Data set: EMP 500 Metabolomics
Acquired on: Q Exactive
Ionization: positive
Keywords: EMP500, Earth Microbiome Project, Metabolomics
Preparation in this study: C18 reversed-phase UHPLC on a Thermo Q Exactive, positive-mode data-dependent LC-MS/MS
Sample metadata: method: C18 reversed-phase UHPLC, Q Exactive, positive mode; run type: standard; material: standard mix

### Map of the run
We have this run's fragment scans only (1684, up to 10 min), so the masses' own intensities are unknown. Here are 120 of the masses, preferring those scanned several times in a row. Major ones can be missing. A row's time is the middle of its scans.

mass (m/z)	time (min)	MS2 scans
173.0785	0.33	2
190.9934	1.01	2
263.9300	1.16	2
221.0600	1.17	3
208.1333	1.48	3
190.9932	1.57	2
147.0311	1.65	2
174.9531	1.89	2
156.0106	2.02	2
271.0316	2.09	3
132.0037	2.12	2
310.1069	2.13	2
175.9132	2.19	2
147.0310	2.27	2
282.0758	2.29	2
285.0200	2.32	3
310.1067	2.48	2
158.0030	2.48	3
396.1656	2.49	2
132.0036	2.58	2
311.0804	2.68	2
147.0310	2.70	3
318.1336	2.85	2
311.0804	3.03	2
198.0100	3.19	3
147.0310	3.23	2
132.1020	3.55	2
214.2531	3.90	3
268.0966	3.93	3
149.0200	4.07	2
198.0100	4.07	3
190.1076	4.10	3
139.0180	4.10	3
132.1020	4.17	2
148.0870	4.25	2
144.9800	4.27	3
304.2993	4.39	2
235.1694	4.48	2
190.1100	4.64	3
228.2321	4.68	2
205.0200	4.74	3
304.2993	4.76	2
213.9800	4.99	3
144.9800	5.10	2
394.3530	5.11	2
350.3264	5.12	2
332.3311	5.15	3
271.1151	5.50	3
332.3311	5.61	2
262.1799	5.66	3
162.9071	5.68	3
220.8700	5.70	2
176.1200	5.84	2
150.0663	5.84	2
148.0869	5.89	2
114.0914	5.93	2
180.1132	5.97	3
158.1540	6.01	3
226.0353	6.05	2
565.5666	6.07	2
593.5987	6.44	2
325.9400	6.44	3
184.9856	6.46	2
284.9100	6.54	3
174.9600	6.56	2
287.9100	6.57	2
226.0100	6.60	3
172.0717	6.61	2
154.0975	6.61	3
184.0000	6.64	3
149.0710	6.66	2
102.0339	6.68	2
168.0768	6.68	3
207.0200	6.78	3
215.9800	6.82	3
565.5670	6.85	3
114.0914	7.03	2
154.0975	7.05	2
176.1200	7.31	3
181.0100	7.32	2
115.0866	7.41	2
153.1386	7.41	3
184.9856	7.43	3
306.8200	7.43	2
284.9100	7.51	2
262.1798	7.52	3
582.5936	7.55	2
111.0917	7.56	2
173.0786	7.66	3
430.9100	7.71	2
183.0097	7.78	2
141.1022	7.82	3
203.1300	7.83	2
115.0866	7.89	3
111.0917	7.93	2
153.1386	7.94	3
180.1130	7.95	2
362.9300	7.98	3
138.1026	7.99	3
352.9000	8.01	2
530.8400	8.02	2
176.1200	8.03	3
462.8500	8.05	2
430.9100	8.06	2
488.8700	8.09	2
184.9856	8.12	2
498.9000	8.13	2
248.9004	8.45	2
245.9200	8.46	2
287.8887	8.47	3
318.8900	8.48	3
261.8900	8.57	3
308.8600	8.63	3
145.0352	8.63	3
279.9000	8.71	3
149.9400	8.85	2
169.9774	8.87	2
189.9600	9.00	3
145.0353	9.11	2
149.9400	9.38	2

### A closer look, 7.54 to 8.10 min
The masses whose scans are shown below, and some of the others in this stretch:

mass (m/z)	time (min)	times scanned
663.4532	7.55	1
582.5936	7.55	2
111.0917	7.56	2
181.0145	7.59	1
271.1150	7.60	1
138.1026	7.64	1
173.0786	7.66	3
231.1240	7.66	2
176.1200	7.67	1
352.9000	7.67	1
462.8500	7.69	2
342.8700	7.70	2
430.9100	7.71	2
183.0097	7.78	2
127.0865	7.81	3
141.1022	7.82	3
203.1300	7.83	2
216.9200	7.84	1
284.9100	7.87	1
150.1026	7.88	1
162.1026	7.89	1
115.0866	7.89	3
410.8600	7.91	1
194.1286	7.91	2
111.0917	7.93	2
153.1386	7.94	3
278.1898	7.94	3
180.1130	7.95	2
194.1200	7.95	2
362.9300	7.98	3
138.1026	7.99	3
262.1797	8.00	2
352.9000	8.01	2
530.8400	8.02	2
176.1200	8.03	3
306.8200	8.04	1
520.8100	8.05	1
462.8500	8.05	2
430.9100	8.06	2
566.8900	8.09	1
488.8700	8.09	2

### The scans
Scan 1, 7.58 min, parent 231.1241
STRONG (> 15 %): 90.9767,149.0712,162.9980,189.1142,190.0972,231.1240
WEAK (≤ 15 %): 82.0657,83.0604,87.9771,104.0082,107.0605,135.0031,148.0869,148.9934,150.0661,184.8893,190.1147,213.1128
Composition C12H15N4O+; not identified further. A better scan would help confirm this.
Peaks: 231.1240 C12H15N4O+ (precursor); 213.1128 C12H13N4+ (loss of H2O); 190.0972 C10H12N3O+ (loss of C2H3N); 189.1142 C10H13N4+ (loss of C2H2O); 150.0661 C7H8N3O+ (loss of C5H7N); 149.0712 C8H9N2O+ (loss of C4H6N2); 148.0869 C8H10N3+ (loss of C4H5NO); 107.0605 C6H7N2+; 83.0604 C4H7N2+; 82.0657 C5H8N+

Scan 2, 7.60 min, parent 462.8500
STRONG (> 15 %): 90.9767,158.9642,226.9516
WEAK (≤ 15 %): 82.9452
Reads as salt cluster ion (C4H8O10Cl2Na6K+).

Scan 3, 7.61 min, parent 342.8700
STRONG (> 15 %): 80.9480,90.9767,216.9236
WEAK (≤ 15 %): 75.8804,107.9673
Likely inorganic or metal-containing ion.

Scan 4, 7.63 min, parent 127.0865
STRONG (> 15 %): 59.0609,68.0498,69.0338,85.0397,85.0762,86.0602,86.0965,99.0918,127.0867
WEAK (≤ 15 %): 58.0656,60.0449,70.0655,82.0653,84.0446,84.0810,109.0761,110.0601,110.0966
Composition C6H11N2O+; not identified further.
Peaks: 127.0867 C6H11N2O+ (precursor); 110.0601 C6H8NO+ (loss of NH3); 109.0761 C6H9N2+ (loss of H2O); 99.0918 C5H11N2+ (loss of CO); 86.0602 C4H8NO+ (loss of C2H3N); 85.0762 C4H9N2+ (loss of C2H2O); 85.0397 C3H5N2O+ (loss of C3H6); 84.0810 C5H10N+ (loss of HNCO); 84.0446 C4H6NO+ (loss of C2H5N); 82.0653 C5H8N+ (loss of CH3NO); 70.0655 C4H8N+ (loss of C2H3NO); 69.0338 C4H5O+ (loss of C2H6N2); 68.0498 C4H6N+ (loss of C2H5NO); 60.0449 C2H6NO+ (loss of C4H5N); 59.0609 C2H7N2+ (loss of C4H4O); 58.0656 C3H8N+ (loss of C3H3NO)

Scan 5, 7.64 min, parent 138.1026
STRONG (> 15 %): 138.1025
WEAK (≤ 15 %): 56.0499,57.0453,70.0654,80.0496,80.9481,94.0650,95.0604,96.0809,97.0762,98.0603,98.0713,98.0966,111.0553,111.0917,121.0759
Composition C7H12N3+; not identified further.
Peaks: 138.1025 C7H12N3+ (precursor); 121.0759 C7H9N2+ (loss of NH3); 111.0917 C6H11N2+ (loss of HCN); 98.0966 C6H12N+ (loss of CN2); 98.0713 C4H8N3+ (loss of C3H4); 97.0762 C5H9N2+ (loss of C2H3N); 96.0809 C6H10N+ (loss of CH2N2); 95.0604 C5H7N2+ (loss of C2H5N); 94.0650 C6H8N+ (loss of CH4N2); 80.0496 C5H6N+ (loss of C2H6N2); 70.0654 C4H8N+ (loss of C3H4N2); 57.0453 C2H5N2+ (loss of C5H7N); 56.0499 C3H6N+ (loss of C4H6N2)

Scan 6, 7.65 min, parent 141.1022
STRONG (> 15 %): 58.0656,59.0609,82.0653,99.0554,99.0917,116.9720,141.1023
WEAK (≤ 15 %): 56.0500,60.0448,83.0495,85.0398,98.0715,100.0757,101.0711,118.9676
Ion C7H13N2O+, likely [M+H]+ of C7H12N2O; structure open.
Peaks: 141.1023 C7H13N2O+ (precursor); 101.0711 C4H9N2O+ (loss of C3H4); 100.0757 C5H10NO+ (loss of C2H3N); 99.0917 C5H11N2+ (loss of C2H2O); 99.0554 C4H7N2O+ (loss of C3H6); 85.0398 C3H5N2O+ (loss of C4H8); 83.0495 C5H7O+ (loss of C2H6N2); 82.0653 C5H8N+ (loss of C2H5NO); 60.0448 C2H6NO+ (loss of C5H7N); 59.0609 C2H7N2+ (loss of C5H6O); 58.0656 C3H8N+ (loss of C4H5NO); 56.0500 C3H6N+ (loss of C4H7NO)

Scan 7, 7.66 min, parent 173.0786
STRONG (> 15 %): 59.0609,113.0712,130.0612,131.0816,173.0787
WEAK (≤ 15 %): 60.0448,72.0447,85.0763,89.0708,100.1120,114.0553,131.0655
By mass alone: 131.0816 C5H11N2O2+, 114.0553 C5H8NO2+, 113.0712 C5H9N2O+. No confident formula. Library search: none.

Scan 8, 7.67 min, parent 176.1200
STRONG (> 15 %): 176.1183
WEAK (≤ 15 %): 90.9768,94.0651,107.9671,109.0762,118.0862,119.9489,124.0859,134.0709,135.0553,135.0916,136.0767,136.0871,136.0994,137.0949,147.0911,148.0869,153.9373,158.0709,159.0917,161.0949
Tentative composition C10H14N3+.
Peaks: 176.1183 C10H14N3+ (precursor); 159.0917 C10H11N2+ (loss of NH3); 148.0869 C8H10N3+ (loss of C2H4); 147.0911 C9H11N2+ (loss of CH3N); 137.0949 C7H11N3+•; 136.0994 C8H12N2+•; 136.0871 C7H10N3+ (loss of C3H4); 135.0916 C8H11N2+ (loss of C2H3N); 134.0709 C7H8N3+ (loss of C3H6); 109.0762 C6H9N2+ (loss of C4H5N); 94.0651 C6H8N+ (loss of C4H6N2)

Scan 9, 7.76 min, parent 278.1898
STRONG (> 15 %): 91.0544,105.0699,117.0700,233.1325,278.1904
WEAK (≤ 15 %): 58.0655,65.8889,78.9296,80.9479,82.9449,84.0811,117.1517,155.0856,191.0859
Composition C20H24N+; not identified further. Likely class: Dibenzocycloheptenes.
Peaks: 278.1904 C20H24N+ (precursor); 233.1325 C18H17+ (loss of C2H7N); 191.0859 C15H11+ (loss of C5H13N); 155.0856 C12H11+; 117.0700 C9H9+; 105.0699 C8H9+; 91.0544 C7H7+; 84.0811 C5H10N+; 58.0655 C3H8N+

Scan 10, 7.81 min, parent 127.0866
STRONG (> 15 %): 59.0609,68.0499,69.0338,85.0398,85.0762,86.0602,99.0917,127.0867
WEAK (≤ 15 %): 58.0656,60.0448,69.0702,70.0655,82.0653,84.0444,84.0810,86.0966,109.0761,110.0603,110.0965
Composition C6H11N2O+; not identified further.
Peaks: 127.0867 C6H11N2O+ (precursor); 110.0603 C6H8NO+ (loss of NH3); 109.0761 C6H9N2+ (loss of H2O); 99.0917 C5H11N2+ (loss of CO); 86.0602 C4H8NO+ (loss of C2H3N); 85.0762 C4H9N2+ (loss of C2H2O); 85.0398 C3H5N2O+ (loss of C3H6); 84.0810 C5H10N+ (loss of HNCO); 84.0444 C4H6NO+ (loss of C2H5N); 82.0653 C5H8N+ (loss of CH3NO); 70.0655 C4H8N+ (loss of C2H3NO); 69.0702 C5H9+ (loss of CH2N2O); 69.0338 C4H5O+ (loss of C2H6N2); 68.0499 C4H6N+ (loss of C2H5NO); 60.0448 C2H6NO+ (loss of C4H5N); 59.0609 C2H7N2+ (loss of C4H4O); 58.0656 C3H8N+ (loss of C3H3NO)

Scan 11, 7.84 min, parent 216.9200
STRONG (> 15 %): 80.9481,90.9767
Likely inorganic or metal-containing ion. A better scan would help confirm this.

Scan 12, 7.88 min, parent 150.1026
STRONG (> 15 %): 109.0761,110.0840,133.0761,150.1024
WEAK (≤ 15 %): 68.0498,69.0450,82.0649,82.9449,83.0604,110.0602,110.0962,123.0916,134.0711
Composition C8H12N3+; not identified further.
Peaks: 150.1024 C8H12N3+ (precursor); 134.0711 C7H8N3+ (loss of CH4); 133.0761 C8H9N2+ (loss of NH3); 123.0916 C7H11N2+ (loss of HCN); 110.0962 C7H12N+ (loss of CN2); 109.0761 C6H9N2+ (loss of C2H3N); 83.0604 C4H7N2+ (loss of C4H5N); 82.0649 C5H8N+ (loss of C3H4N2); 69.0450 C3H5N2+ (loss of C5H7N); 68.0498 C4H6N+ (loss of C4H6N2)

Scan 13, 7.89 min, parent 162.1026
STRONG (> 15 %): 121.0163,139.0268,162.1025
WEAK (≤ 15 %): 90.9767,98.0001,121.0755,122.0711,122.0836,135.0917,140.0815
Tentative composition C9H12N3+. This spectrum alone may not be enough to confirm it.

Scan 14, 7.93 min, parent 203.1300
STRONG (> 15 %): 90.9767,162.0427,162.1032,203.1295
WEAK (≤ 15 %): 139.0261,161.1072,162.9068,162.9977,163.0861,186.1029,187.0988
Losses from the precursor: NH3 to 186.1029. By mass alone: 161.1072 C10H13N2+. No confident formula. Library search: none.

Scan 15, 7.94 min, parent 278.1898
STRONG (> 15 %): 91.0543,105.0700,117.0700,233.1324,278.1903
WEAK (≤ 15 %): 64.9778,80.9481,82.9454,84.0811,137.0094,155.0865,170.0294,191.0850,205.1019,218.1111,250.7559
Composition C20H24N+; not identified further. Likely class: Dibenzocycloheptenes.
Peaks: 278.1903 C20H24N+ (precursor); 233.1324 C18H17+ (loss of C2H7N); 205.1019 C16H13+ (loss of C4H11N); 191.0850 C15H11+ (loss of C5H13N); 155.0865 C12H11+; 117.0700 C9H9+; 105.0700 C8H9+; 91.0543 C7H7+; 84.0811 C5H10N+

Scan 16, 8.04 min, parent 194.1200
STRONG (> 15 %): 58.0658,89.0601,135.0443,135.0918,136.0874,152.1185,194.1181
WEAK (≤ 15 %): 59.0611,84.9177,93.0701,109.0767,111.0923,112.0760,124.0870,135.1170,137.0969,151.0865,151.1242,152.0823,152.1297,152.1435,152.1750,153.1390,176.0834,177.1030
Ion C11H16NO2+, likely [M+H]+ of C11H15NO2; structure open.
Peaks: 194.1181 C11H16NO2+ (precursor); 136.0874 C9H12O+•; 135.1170 C10H15+ (loss of CHNO2); 135.0443 C8H7O2+ (loss of C3H9N); 112.0760 C6H10NO+ (loss of C5H6O); 93.0701 C7H9+; 58.0658 C3H8N+

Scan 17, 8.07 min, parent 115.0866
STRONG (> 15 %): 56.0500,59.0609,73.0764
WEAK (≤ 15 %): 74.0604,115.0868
Ion C5H11N2O+, likely [M+H]+ of C5H10N2O; structure open.
Peaks: 115.0868 C5H11N2O+ (precursor); 74.0604 C3H8NO+ (loss of C2H3N); 73.0764 C3H9N2+ (loss of C2H2O); 59.0609 C2H7N2+ (loss of C3H4O); 56.0500 C3H6N+ (loss of C2H5NO)
Structure candidates for C5H10N2O [M+H]+, most likely first: N-(1-aminopropylidene)acetamide, CCC(N)=NC(C)=O, p=10%; N-ethanimidoyl-N-methylacetamide, CC(=N)N(C)C(C)=O, p=5%; none of these, p=85%

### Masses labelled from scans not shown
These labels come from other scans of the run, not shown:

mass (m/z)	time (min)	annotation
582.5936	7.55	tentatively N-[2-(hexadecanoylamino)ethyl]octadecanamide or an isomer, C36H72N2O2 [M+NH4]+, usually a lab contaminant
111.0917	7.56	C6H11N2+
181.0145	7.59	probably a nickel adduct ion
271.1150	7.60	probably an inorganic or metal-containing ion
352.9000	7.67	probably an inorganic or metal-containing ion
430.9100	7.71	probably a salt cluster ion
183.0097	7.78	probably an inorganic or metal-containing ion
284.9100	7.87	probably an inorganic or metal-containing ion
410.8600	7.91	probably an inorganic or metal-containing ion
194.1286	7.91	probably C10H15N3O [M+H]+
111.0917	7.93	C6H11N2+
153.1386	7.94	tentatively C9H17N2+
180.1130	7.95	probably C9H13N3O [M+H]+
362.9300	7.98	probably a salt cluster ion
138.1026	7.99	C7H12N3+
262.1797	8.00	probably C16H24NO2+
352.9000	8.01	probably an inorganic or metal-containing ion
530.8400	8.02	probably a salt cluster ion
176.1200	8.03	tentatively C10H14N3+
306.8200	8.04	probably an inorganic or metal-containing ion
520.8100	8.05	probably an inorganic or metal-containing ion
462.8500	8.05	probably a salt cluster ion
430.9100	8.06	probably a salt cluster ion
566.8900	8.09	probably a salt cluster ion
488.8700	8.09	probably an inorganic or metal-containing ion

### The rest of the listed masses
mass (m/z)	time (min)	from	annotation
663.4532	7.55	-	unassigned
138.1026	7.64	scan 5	C7H12N3+
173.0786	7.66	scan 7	unassigned
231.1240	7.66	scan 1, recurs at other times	probably C12H15N4O+ (perhaps background, or a peak's tail)
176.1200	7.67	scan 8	tentatively C10H14N3+
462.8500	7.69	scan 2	probably a salt cluster ion
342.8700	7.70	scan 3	probably an inorganic or metal-containing ion
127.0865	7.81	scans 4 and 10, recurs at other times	C6H11N2O+ (perhaps background, or a peak's tail)
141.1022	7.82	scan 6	probably C7H12N2O [M+H]+
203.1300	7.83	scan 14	unassigned
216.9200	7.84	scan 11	probably an inorganic or metal-containing ion
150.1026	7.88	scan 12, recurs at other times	C8H12N3+ (perhaps background, or a peak's tail)
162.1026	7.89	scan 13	tentatively C9H12N3+
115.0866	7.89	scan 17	probably C5H10N2O [M+H]+
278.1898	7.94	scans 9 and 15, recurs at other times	C20H24N+ (perhaps background, or a peak's tail)
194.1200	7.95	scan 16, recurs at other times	probably C11H15NO2 [M+H]+ (perhaps background, or a peak's tail)